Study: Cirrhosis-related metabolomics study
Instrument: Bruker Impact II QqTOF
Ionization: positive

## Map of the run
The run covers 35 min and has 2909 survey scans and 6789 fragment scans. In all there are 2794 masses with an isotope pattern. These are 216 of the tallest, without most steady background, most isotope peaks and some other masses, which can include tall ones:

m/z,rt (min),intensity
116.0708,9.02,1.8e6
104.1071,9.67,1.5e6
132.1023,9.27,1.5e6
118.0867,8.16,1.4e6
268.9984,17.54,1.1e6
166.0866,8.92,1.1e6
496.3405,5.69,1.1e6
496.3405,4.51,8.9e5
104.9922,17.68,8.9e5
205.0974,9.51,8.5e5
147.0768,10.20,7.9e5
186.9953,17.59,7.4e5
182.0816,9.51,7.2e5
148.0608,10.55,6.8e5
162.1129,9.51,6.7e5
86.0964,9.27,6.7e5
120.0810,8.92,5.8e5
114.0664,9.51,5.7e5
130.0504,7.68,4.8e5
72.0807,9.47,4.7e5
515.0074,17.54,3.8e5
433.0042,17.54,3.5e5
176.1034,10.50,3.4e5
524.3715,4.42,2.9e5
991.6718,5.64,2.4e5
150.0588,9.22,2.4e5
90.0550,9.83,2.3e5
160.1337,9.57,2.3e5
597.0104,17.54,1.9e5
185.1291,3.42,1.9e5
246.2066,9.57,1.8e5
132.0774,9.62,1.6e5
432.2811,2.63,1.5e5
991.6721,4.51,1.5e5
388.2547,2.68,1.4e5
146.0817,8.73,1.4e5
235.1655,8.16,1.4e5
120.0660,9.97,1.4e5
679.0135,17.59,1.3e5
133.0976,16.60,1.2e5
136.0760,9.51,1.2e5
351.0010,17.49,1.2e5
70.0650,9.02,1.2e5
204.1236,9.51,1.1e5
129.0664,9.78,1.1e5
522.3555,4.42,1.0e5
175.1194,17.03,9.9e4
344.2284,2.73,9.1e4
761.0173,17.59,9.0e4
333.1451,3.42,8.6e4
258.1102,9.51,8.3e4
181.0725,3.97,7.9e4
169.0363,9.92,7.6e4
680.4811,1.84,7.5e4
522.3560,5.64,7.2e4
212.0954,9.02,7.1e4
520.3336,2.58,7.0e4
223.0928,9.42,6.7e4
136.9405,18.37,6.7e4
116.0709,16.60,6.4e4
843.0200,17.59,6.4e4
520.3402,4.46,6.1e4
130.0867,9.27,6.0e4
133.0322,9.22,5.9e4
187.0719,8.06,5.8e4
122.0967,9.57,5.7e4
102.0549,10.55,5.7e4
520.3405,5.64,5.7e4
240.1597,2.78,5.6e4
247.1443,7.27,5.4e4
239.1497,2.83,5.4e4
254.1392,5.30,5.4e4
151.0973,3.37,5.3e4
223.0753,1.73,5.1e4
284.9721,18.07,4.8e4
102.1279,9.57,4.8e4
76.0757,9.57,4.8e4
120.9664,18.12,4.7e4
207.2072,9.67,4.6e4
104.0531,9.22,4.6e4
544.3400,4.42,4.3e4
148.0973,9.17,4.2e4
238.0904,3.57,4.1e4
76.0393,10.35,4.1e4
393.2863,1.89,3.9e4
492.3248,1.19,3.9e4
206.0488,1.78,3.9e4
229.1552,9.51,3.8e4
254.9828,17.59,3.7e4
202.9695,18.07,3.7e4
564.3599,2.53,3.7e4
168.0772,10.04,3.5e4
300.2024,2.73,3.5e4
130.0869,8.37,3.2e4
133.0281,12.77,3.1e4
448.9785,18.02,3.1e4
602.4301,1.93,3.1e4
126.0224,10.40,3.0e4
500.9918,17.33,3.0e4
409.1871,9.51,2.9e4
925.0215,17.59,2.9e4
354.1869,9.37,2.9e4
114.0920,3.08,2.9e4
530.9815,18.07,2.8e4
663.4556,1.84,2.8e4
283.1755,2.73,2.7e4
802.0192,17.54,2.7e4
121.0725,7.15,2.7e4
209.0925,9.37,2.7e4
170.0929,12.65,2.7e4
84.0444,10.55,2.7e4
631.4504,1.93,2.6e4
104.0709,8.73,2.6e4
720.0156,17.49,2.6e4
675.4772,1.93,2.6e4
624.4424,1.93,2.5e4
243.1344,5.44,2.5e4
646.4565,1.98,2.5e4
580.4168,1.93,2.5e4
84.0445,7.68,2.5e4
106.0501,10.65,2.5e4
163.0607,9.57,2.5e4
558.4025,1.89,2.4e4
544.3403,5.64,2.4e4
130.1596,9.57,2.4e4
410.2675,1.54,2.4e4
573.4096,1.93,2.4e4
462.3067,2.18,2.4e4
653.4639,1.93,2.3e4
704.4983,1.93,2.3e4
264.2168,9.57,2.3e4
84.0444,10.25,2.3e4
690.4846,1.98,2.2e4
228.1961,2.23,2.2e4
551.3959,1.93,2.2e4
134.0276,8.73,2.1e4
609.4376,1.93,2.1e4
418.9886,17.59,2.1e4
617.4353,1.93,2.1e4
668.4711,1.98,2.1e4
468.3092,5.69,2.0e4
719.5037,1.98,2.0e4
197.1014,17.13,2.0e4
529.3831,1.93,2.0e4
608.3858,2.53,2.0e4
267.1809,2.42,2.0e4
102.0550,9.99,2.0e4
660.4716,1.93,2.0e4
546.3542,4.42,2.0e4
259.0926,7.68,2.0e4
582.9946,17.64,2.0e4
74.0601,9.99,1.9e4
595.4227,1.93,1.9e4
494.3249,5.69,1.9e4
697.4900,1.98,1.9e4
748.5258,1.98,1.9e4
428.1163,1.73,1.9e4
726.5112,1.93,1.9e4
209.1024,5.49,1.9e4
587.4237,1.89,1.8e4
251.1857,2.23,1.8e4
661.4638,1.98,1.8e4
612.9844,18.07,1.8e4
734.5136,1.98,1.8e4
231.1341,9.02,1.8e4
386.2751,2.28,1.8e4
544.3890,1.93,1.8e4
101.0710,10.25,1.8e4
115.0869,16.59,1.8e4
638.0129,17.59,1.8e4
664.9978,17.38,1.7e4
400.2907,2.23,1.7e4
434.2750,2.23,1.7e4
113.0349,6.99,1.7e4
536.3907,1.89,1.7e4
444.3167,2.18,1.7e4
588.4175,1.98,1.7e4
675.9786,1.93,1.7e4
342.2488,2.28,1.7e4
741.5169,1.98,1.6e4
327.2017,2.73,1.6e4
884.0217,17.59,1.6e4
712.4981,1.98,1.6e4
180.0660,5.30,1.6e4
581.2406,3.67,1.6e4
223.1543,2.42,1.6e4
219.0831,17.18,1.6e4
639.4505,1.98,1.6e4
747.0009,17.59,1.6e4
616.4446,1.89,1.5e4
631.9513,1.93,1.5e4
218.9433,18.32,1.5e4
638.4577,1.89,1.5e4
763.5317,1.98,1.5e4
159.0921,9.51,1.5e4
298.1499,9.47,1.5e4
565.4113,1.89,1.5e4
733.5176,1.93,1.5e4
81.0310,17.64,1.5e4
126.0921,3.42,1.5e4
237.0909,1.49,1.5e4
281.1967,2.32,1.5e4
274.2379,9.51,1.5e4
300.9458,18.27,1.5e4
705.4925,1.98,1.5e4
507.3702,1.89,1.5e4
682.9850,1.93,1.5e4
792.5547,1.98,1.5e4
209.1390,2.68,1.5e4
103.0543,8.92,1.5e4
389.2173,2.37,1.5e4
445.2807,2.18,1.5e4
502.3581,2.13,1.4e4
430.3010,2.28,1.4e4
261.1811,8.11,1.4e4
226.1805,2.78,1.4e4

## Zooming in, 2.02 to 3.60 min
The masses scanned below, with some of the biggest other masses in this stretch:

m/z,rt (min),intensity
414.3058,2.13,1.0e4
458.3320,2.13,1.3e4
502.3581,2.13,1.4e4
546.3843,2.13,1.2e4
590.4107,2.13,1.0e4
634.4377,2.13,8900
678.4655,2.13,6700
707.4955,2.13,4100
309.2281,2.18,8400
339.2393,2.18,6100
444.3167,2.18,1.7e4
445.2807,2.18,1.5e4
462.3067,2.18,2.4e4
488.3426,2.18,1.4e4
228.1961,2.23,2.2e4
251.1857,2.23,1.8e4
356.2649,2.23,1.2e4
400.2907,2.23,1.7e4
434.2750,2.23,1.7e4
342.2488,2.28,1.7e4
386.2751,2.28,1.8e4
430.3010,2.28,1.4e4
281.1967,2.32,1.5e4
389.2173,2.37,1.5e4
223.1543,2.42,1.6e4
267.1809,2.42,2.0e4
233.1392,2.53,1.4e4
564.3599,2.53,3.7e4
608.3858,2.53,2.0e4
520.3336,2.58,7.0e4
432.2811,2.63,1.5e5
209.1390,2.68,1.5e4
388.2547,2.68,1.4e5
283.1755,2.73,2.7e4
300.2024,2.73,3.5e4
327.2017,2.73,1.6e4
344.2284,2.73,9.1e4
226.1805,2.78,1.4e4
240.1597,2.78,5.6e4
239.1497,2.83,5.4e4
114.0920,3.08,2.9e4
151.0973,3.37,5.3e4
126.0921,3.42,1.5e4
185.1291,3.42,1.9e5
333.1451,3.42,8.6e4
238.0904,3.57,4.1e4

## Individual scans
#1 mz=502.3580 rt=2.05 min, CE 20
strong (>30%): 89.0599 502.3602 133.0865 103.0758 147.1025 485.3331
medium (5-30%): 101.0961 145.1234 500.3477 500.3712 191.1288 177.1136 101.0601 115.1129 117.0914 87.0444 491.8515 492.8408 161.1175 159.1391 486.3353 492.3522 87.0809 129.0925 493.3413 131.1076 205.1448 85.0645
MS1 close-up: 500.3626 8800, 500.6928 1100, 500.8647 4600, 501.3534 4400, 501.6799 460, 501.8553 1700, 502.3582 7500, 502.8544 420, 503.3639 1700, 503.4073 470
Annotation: Ion C23H52NO10+, likely [M+NH4]+ of C23H48O10; structure open. Confidence 0.91. Likely class: Organooxygen compounds.
Fragment ions: 85.0645: C5H9O+; 87.0444: C4H7O2+; 87.0809: C5H11O+; 89.0599: C4H9O2+; 101.0601: C5H9O2+; 101.0961: C6H13O+; 103.0758: C5H11O2+; 115.1129: C7H15O+; 117.0914: C6H13O2+; 129.0925: C7H13O2+; 131.1076: C7H15O2+; 133.0865: C6H13O3+; 145.1234: C8H17O2+; 147.1025: C7H15O3+; 159.1391: C9H19O2+; 161.1175: C8H17O3+; 177.1136: C8H17O4+; 191.1288: C9H19O4+; 205.1448: C10H21O4+; 485.3331: C23H49O10+ (NH3 lost); 502.3602: C23H52NO10+ precursor
Structure candidates for C23H48O10 [M+NH4]+, most likely first: CCCCOCCOCCOCCOCCOCCOCCOCCOCCOCCOC (18%); not listed (82%)

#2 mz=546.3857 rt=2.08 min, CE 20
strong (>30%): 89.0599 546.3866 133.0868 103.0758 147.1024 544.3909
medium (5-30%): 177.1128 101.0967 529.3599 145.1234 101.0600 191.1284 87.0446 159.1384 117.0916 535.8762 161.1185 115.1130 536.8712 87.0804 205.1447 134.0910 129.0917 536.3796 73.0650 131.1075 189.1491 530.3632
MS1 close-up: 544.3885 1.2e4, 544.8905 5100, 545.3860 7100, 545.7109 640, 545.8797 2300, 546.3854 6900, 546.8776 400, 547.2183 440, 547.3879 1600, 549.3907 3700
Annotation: Ion formula probably C25H56NO11+. Confidence 0.61.
Fragment ions: 73.0650: C4H9O+; 87.0446: C4H7O2+; 87.0804: C5H11O+; 89.0599: C4H9O2+; 101.0600: C5H9O2+; 101.0967: C6H13O+; 103.0758: C5H11O2+; 115.1130: C7H15O+; 117.0916: C6H13O2+; 129.0917: C7H13O2+; 131.1075: C7H15O2+; 133.0868: C6H13O3+; 145.1234: C8H17O2+; 147.1024: C7H15O3+; 159.1384: C9H19O2+; 161.1185: C8H17O3+; 177.1128: C8H17O4+; 189.1491: C10H21O3+; 191.1284: C9H19O4+; 205.1447: C10H21O4+; 529.3599: C25H53O11+ (NH3 lost); 546.3866: C25H56NO11+ precursor
Structure candidates for C25H52O11 [M+NH4]+, most likely first: CCCCOCCOCCOCCOCCOCCOCCOCCOCCOCCOCCOC (24%); not listed (76%)

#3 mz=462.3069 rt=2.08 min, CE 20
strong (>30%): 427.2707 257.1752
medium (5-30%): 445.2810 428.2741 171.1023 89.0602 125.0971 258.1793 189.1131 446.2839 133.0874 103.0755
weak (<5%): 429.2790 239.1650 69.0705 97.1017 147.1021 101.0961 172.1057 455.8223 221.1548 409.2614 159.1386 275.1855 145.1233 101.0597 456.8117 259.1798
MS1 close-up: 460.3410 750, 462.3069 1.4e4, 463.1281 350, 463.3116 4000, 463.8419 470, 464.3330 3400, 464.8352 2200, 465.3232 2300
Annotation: Ion C23H44NO8+, likely [M+NH4]+ of C23H40O8; structure open. Confidence 0.96.
Fragment ions: 89.0602: C4H9O2+; 103.0755: C5H11O2+; 125.0971: C8H13O+; 133.0874: C6H13O3+; 171.1023: C9H15O3+; 189.1131: C9H17O4+; 239.1650: C14H23O3+; 257.1752: C14H25O4+; 427.2707: C23H39O7+ (H2O + NH3 lost); 445.2810: C23H41O8+ (NH3 lost)
Structure candidates for C23H40O8 [M+NH4]+, most likely first: CC(C)(COC(=O)CCCCCCCC(=O)O)COC(=O)CCCCCCCC(=O)O (in silico) (7%); O=C(O)CCCCCCCC(=O)OCCCCCOC(=O)CCCCCCCC(=O)O (in silico) (7%); not listed (86%)

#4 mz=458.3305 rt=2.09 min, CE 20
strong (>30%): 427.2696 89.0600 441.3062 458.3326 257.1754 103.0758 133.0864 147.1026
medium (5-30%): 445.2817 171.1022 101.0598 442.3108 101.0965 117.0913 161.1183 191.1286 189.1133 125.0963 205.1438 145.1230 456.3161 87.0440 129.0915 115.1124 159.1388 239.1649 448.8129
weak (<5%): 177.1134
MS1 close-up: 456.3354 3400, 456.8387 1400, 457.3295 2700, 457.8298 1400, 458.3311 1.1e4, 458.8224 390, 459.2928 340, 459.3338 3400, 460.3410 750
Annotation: Ion formula probably C21H48NO9+. Confidence 0.69. Likely class: Organooxygen compounds.
Fragment ions: 87.0440: C4H7O2+; 89.0600: C4H9O2+; 101.0598: C5H9O2+; 101.0965: C6H13O+; 103.0758: C5H11O2+; 115.1124: C7H15O+; 117.0913: C6H13O2+; 125.0963: C8H13O+; 129.0915: C7H13O2+; 133.0864: C6H13O3+; 145.1230: C8H17O2+; 147.1026: C7H15O3+; 159.1388: C9H19O2+; 161.1183: C8H17O3+; 171.1022: C9H15O3+; 177.1134: C8H17O4+; 189.1133: C9H17O4+; 191.1286: C9H19O4+; 205.1438: C10H21O4+; 239.1649: C14H23O3+; 441.3062: C21H45O9+ (NH3 lost); 458.3326: C21H48NO9+ precursor
Structure candidates for C21H44O9 [M+NH4]+, most likely first: CCCCOCCOCCOCCOCCOCCOCCOCCOCCOC (18%); not listed (82%)

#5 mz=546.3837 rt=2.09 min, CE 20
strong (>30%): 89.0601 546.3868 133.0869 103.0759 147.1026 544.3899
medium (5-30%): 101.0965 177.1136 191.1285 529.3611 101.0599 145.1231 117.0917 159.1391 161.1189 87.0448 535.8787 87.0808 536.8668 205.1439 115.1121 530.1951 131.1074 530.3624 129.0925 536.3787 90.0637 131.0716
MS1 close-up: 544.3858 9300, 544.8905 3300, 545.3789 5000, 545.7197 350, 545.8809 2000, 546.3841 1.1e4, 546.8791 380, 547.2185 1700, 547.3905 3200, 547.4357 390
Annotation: Ion formula probably C25H56NO11+. Confidence 0.61.
Fragment ions: 87.0448: C4H7O2+; 87.0808: C5H11O+; 89.0601: C4H9O2+; 101.0599: C5H9O2+; 101.0965: C6H13O+; 103.0759: C5H11O2+; 115.1121: C7H15O+; 117.0917: C6H13O2+; 129.0925: C7H13O2+; 131.0716: C6H11O3+; 131.1074: C7H15O2+; 133.0869: C6H13O3+; 145.1231: C8H17O2+; 147.1026: C7H15O3+; 159.1391: C9H19O2+; 161.1189: C8H17O3+; 177.1136: C8H17O4+; 191.1285: C9H19O4+; 205.1439: C10H21O4+; 529.3611: C25H53O11+ (NH3 lost); 546.3868: C25H56NO11+ precursor
Structure candidates for C25H52O11 [M+NH4]+, most likely first: CCCCOCCOCCOCCOCCOCCOCCOCCOCCOCCOCCOC (24%); not listed (76%)

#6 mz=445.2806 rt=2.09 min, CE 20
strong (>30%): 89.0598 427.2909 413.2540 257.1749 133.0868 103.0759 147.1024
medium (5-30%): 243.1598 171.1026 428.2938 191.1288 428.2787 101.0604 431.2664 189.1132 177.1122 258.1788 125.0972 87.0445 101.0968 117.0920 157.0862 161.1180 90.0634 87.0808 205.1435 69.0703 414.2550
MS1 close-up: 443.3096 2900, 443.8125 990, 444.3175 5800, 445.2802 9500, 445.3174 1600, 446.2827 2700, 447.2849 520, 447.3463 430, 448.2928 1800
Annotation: Elutes with scan 3, and together they fit one molecule, C23H40O8, as [M+NH4]+ there and [M+H]+ here. The ion is then C23H41O8+.
Fragment ions: 69.0703: C5H9+; 87.0445: C4H7O2+; 87.0808: C5H11O+; 89.0598: C4H9O2+; 101.0604: C5H9O2+; 101.0968: C6H13O+; 103.0759: C5H11O2+; 117.0920: C6H13O2+; 125.0972: C8H13O+; 133.0868: C6H13O3+; 147.1024: C7H15O3+; 157.0862: C8H13O3+; 161.1180: C8H17O3+; 171.1026: C9H15O3+; 177.1122: C8H17O4+; 189.1132: C9H17O4+; 191.1288: C9H19O4+; 205.1435: C10H21O4+; 243.1598: C13H23O4+; 257.1749: C14H25O4+; 413.2540: C22H37O7+ (CH4O lost); 431.2664: C22H39O8+ (CH2 lost)

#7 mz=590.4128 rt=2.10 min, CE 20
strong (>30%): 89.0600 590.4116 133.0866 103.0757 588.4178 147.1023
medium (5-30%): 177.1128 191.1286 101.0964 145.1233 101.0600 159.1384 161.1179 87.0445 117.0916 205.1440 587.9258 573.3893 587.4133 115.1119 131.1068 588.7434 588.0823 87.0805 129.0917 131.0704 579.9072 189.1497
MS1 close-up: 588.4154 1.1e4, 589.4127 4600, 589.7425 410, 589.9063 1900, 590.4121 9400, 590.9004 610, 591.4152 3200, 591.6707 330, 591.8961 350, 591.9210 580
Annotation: Ion C27H60NO12+, likely [M+NH4]+ of C27H56O12; structure open. Confidence 0.91. Likely class: Organooxygen compounds.
Fragment ions: 87.0445: C4H7O2+; 87.0805: C5H11O+; 89.0600: C4H9O2+; 101.0600: C5H9O2+; 101.0964: C6H13O+; 103.0757: C5H11O2+; 115.1119: C7H15O+; 117.0916: C6H13O2+; 129.0917: C7H13O2+; 131.0704: C6H11O3+; 131.1068: C7H15O2+; 133.0866: C6H13O3+; 145.1233: C8H17O2+; 147.1023: C7H15O3+; 159.1384: C9H19O2+; 161.1179: C8H17O3+; 177.1128: C8H17O4+; 189.1497: C10H21O3+; 191.1286: C9H19O4+; 205.1440: C10H21O4+; 573.3893: C27H57O12+ (NH3 lost); 590.4116: C27H60NO12+ precursor

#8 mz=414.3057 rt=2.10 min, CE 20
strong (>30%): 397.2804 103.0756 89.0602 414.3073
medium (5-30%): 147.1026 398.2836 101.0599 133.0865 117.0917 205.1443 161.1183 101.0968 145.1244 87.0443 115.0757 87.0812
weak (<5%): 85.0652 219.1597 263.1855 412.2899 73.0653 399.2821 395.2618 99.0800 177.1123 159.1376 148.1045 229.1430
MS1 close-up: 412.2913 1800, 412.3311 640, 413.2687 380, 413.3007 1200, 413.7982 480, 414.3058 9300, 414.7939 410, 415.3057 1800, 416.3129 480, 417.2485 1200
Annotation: Ion C19H44NO8+, likely [M+NH4]+ of C19H40O8; structure open. Confidence 0.84.
Fragment ions: 85.0652: C5H9O+; 87.0443: C4H7O2+; 87.0812: C5H11O+; 89.0602: C4H9O2+; 101.0599: C5H9O2+; 101.0968: C6H13O+; 103.0756: C5H11O2+; 115.0757: C6H11O2+; 117.0917: C6H13O2+; 133.0865: C6H13O3+; 145.1244: C8H17O2+; 147.1026: C7H15O3+; 161.1183: C8H17O3+; 205.1443: C10H21O4+; 219.1597: C11H23O4+; 397.2804: C19H41O8+ (NH3 lost); 414.3073: C19H44NO8+ precursor

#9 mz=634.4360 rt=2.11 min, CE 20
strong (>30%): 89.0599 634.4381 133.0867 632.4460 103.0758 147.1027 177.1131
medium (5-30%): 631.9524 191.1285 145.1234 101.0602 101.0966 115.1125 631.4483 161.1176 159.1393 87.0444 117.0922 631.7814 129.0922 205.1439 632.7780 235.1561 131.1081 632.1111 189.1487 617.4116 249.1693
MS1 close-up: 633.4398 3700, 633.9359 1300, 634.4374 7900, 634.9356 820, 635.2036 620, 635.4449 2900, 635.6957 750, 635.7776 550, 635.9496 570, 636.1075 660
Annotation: Ion C29H64NO13+, likely [M+NH4]+ of C29H60O13; structure open. Confidence 0.89. Likely class: Organooxygen compounds. A better scan would help confirm this.
Fragment ions: 87.0444: C4H7O2+; 89.0599: C4H9O2+; 101.0602: C5H9O2+; 101.0966: C6H13O+; 103.0758: C5H11O2+; 115.1125: C7H15O+; 117.0922: C6H13O2+; 129.0922: C7H13O2+; 131.1081: C7H15O2+; 133.0867: C6H13O3+; 145.1234: C8H17O2+; 147.1027: C7H15O3+; 159.1393: C9H19O2+; 161.1176: C8H17O3+; 177.1131: C8H17O4+; 189.1487: C10H21O3+; 191.1285: C9H19O4+; 205.1439: C10H21O4+; 235.1561: C11H23O5+; 249.1693: C12H25O5+; 617.4116: C29H61O13+ (NH3 lost); 634.4381: C29H64NO13+ precursor

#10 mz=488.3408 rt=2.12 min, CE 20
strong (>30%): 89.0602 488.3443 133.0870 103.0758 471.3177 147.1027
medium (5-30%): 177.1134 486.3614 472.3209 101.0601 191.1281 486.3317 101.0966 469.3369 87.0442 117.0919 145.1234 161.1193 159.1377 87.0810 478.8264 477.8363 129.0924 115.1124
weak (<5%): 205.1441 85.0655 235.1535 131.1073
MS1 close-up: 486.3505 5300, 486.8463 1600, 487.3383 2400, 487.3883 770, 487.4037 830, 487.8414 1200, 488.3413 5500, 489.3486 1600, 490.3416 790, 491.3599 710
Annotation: Ion C22H50NO10+, likely [M+NH4]+ of C22H46O10; structure open. Confidence 0.89. Likely class: Organooxygen compounds.
Fragment ions: 85.0655: C5H9O+; 87.0442: C4H7O2+; 87.0810: C5H11O+; 89.0602: C4H9O2+; 101.0601: C5H9O2+; 101.0966: C6H13O+; 103.0758: C5H11O2+; 115.1124: C7H15O+; 117.0919: C6H13O2+; 129.0924: C7H13O2+; 131.1073: C7H15O2+; 133.0870: C6H13O3+; 145.1234: C8H17O2+; 147.1027: C7H15O3+; 159.1377: C9H19O2+; 161.1193: C8H17O3+; 177.1134: C8H17O4+; 191.1281: C9H19O4+; 205.1441: C10H21O4+; 235.1535: C11H23O5+; 471.3177: C22H47O10+ (NH3 lost); 488.3443: C22H50NO10+ precursor

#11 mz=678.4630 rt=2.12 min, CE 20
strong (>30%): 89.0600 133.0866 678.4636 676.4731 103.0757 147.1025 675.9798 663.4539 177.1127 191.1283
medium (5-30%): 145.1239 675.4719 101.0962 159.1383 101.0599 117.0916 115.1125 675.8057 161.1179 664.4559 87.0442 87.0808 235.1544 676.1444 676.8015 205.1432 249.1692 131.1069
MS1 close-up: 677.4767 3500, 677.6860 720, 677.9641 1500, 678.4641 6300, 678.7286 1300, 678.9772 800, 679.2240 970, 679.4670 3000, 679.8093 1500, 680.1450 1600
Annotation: Ion C31H68NO14+, likely [M+NH4]+ of C31H64O14; structure open. Confidence 0.87. Likely class: Organooxygen compounds. The spectrum may be mixed.
Fragment ions: 87.0442: C4H7O2+; 87.0808: C5H11O+; 89.0600: C4H9O2+; 101.0599: C5H9O2+; 101.0962: C6H13O+; 103.0757: C5H11O2+; 115.1125: C7H15O+; 117.0916: C6H13O2+; 131.1069: C7H15O2+; 133.0866: C6H13O3+; 145.1239: C8H17O2+; 147.1025: C7H15O3+; 159.1383: C9H19O2+; 161.1179: C8H17O3+; 177.1127: C8H17O4+; 191.1283: C9H19O4+; 205.1432: C10H21O4+; 235.1544: C11H23O5+; 249.1692: C12H25O5+; 678.4636: C31H68NO14+ precursor
Structure candidates for C31H64O14 [M+NH4]+, most likely first: CCCCOCCOCCOCCOCCOCCOCCOCCOCCOCCOCCOCCOCCOCCOC (in silico) (11%); CCCOCC(C)OCC(C)OCCOCCOCCOCCOCCOCCOCCOCCOCCOCCOCCO (4%); not listed (85%)

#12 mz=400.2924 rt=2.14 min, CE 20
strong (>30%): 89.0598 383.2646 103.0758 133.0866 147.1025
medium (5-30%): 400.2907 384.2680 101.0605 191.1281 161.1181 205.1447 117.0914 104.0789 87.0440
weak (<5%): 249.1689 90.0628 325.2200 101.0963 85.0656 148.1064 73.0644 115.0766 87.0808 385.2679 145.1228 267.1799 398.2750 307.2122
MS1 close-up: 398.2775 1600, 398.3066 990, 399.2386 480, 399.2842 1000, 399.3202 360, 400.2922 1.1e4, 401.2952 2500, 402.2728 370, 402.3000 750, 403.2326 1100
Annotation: Ion C18H42NO8+, likely [M+NH4]+ of C18H38O8; structure open. Confidence 0.84. Likely class: Organooxygen compounds.
Fragment ions: 85.0656: C5H9O+; 87.0440: C4H7O2+; 89.0598: C4H9O2+; 101.0605: C5H9O2+; 101.0963: C6H13O+; 103.0758: C5H11O2+; 117.0914: C6H13O2+; 133.0866: C6H13O3+; 147.1025: C7H15O3+; 161.1181: C8H17O3+; 191.1281: C9H19O4+; 205.1447: C10H21O4+; 325.2200: C15H33O7+ (C3H9NO lost); 383.2646: C18H39O8+ (NH3 lost); 400.2907: C18H42NO8+ precursor

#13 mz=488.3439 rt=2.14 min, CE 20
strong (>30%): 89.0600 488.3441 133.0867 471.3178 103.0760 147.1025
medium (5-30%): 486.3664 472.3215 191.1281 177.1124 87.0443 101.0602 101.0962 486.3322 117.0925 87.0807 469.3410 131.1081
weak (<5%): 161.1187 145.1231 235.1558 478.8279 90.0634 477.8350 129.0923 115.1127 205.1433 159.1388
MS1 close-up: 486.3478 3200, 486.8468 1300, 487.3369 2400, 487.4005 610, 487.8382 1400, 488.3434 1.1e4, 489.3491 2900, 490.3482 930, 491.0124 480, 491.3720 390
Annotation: Ion C22H50NO10+, likely [M+NH4]+ of C22H46O10; structure open. Confidence 0.89. Likely class: Organooxygen compounds.
Fragment ions: 87.0443: C4H7O2+; 87.0807: C5H11O+; 89.0600: C4H9O2+; 101.0602: C5H9O2+; 101.0962: C6H13O+; 103.0760: C5H11O2+; 117.0925: C6H13O2+; 131.1081: C7H15O2+; 133.0867: C6H13O3+; 145.1231: C8H17O2+; 147.1025: C7H15O3+; 161.1187: C8H17O3+; 177.1124: C8H17O4+; 191.1281: C9H19O4+; 235.1558: C11H23O5+; 471.3178: C22H47O10+ (NH3 lost); 488.3441: C22H50NO10+ precursor

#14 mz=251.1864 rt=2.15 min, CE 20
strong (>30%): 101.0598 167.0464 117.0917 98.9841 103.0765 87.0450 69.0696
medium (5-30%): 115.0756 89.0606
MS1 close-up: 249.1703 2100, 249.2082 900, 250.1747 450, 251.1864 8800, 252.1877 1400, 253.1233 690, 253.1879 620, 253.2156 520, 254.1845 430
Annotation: Fragments with one fitting formula: 89.0606 C4H9O2+. Possible markers: 89.0606 (polyethylene glycol unit). No formula scored well. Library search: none.

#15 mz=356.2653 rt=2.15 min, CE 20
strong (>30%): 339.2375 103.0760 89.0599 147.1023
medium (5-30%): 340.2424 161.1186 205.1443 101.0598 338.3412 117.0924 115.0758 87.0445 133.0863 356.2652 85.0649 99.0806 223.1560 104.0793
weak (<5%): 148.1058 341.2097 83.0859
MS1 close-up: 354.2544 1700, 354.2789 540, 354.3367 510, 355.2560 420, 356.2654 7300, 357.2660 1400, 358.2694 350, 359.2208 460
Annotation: Ion C16H38NO7+, likely [M+NH4]+ of C16H34O7; structure open. Confidence 0.91. Likely class: Organooxygen compounds. A better scan would help confirm this.
Fragment ions: 83.0859: C6H11+; 85.0649: C5H9O+; 87.0445: C4H7O2+; 89.0599: C4H9O2+; 99.0806: C6H11O+; 101.0598: C5H9O2+; 103.0760: C5H11O2+; 115.0758: C6H11O2+; 117.0924: C6H13O2+; 133.0863: C6H13O3+; 147.1023: C7H15O3+; 161.1186: C8H17O3+; 223.1560: C10H23O5+; 339.2375: C16H35O7+ (NH3 lost); 356.2652: C16H38NO7+ precursor
Structure candidates for C16H34O7 [M+NH4]+, most likely first: OCCCOCCCOCCCOCCCOCCOCCO (in silico) (7%); CC(O)COC(C)COC(C)COC(C)COCCOCCO (4%); not listed (89%)

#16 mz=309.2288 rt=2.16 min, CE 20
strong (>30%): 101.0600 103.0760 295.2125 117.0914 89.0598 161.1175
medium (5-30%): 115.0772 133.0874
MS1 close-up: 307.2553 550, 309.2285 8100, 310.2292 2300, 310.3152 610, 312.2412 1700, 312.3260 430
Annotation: Ion formula probably C15H33O6+. Confidence 0.66.
Fragment ions: 89.0598: C4H9O2+; 101.0600: C5H9O2+; 103.0760: C5H11O2+; 115.0772: C6H11O2+; 117.0914: C6H13O2+; 133.0874: C6H13O3+; 161.1175: C8H17O3+; 295.2125: C14H31O6+ (CH2 lost)
Structure candidates for C15H32O6 [M+H]+, most likely first: 1,2,3-Tris((1-ethoxy)ethoxy)propane, CCOC(C)OCC(COC(C)OCC)OC(C)OCC (7%); CCCOCCOCCOCCOCCOCCOCC (5%); CCOCCOCCOCCCOCCOCCOCC (in silico) (3%); not listed (85%)

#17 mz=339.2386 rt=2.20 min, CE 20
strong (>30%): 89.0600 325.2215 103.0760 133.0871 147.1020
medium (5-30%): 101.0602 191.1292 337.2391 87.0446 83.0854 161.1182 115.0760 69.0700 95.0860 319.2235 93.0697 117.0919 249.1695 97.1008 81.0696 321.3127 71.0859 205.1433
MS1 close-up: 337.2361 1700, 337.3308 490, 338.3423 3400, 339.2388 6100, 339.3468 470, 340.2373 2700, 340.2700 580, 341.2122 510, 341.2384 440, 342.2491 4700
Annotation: Appears at about the same time as scan 15, and the two masses fit one molecule, C16H34O7, as [M+NH4]+ there and [M+H]+ here. So this ion is probably C16H35O7+.
Fragment ions: 69.0700: C5H9+; 71.0859: C5H11+; 81.0696: C6H9+; 83.0854: C6H11+; 87.0446: C4H7O2+; 89.0600: C4H9O2+; 93.0697: C7H9+; 95.0860: C7H11+; 97.1008: C7H13+; 101.0602: C5H9O2+; 103.0760: C5H11O2+; 115.0760: C6H11O2+; 117.0919: C6H13O2+; 133.0871: C6H13O3+; 147.1020: C7H15O3+; 161.1182: C8H17O3+; 191.1292: C9H19O4+; 205.1433: C10H21O4+; 249.1695: C12H25O5+ (C4H10O2 lost); 325.2215: C15H33O7+ (CH2 lost)

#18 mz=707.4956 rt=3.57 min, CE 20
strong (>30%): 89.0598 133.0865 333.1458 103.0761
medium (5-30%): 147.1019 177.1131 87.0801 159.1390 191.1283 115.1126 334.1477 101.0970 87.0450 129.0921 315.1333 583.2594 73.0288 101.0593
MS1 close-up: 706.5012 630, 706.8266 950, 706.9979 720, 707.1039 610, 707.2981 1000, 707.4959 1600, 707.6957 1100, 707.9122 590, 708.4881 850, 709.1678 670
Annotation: Fragments with one fitting formula: 89.0598 C4H9O2+, 87.0450 C4H7O2+, 73.0288 C3H5O2+. Possible markers: 89.0598 (polyethylene glycol unit). No formula scored well. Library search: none. The spectrum may be mixed.

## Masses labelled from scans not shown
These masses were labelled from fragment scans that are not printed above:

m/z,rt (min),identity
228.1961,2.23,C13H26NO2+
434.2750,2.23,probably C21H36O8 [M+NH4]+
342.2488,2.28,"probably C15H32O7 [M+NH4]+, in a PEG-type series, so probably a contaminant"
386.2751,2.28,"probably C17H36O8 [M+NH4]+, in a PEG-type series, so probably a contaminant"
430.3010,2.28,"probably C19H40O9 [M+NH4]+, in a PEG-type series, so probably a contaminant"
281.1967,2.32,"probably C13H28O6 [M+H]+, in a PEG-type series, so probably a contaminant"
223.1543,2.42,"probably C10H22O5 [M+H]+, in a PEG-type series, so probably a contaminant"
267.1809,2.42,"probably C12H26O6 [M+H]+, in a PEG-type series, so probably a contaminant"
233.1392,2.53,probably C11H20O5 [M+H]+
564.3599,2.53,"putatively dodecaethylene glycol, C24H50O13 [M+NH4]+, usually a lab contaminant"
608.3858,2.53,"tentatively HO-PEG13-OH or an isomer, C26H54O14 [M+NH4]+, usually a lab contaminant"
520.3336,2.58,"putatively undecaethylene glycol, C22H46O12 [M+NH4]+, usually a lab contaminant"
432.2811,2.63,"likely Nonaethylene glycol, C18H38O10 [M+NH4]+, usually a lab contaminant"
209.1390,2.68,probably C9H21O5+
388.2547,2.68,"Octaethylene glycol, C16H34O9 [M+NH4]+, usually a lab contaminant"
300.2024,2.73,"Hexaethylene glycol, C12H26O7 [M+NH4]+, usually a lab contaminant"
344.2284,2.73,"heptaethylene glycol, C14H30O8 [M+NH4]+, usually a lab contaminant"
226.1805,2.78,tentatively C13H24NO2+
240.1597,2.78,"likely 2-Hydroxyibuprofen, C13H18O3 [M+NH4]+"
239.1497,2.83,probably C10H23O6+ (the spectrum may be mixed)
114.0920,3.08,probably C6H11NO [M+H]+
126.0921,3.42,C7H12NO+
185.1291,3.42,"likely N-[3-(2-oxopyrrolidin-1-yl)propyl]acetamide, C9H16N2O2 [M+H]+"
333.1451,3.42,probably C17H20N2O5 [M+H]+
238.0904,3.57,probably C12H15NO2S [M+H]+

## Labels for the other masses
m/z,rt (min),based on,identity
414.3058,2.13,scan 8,"probably C19H40O8 [M+NH4]+, in a PEG-type series, so probably a contaminant"
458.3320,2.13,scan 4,"tentatively C21H48NO9+, in a PEG-type series, so probably a contaminant"
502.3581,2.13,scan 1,"probably C23H48O10 [M+NH4]+, in a PEG-type series, so probably a contaminant"
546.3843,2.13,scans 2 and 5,"tentatively C25H56NO11+, in a PEG-type series, so probably a contaminant"
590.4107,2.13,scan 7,"probably C27H56O12 [M+NH4]+, in a PEG-type series, so probably a contaminant"
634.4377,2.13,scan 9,"probably C29H60O13 [M+NH4]+, in a PEG-type series, so probably a contaminant"
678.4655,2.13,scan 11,"probably C31H64O14 [M+NH4]+ (the spectrum may be mixed), in a PEG-type series, so probably a contaminant"
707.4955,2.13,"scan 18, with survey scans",probably an isotope peak of 705.4925
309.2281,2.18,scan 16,tentatively C15H33O6+
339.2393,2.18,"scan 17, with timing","probably [M+H]+ of the molecule that gives 356.2649 (C16H34O7), in a PEG-type series, so probably a contaminant"
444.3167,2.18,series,"probably an ethoxylated polymer, one of a series with steps of C2H4O"
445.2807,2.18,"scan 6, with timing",probably [M+H]+ of the molecule that gives 462.3067 (C23H40O8)
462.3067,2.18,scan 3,probably C23H40O8 [M+NH4]+
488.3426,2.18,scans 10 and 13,"probably C22H46O10 [M+NH4]+, in a PEG-type series, so probably a contaminant"
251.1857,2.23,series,"probably an ethoxylated polymer, one of a series with steps of C2H4O"
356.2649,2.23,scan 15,"probably C16H34O7 [M+NH4]+, in a PEG-type series, so probably a contaminant"
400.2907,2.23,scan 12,"probably C18H38O8 [M+NH4]+, in a PEG-type series, so probably a contaminant"
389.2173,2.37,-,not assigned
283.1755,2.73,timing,"probably [M+H]+ of the molecule that gives 300.2024 (Hexaethylene glycol), usually a lab contaminant"
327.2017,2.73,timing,"probably [M+H]+ of the molecule that gives 344.2284 (heptaethylene glycol), usually a lab contaminant"
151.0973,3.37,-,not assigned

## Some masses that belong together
- At 2.18 min, 2 masses probably come from one molecule, C23H40O8: 462.3067 [M+NH4]+ and 445.2807 [M+H]+.
- At 2.23 min, 2 masses probably come from one molecule, C16H34O7, in a PEG-type series, so probably a contaminant: 356.2649 [M+NH4]+ and 339.2393 [M+H]+.
- At 2.73 min, 2 masses probably come from one molecule, heptaethylene glycol (C14H30O8), usually a lab contaminant: 344.2284 [M+NH4]+ and 327.2017 [M+H]+.
- At 2.73 min, 2 masses probably come from one molecule, Hexaethylene glycol (C12H26O7), usually a lab contaminant: 300.2024 [M+NH4]+ and 283.1755 [M+H]+.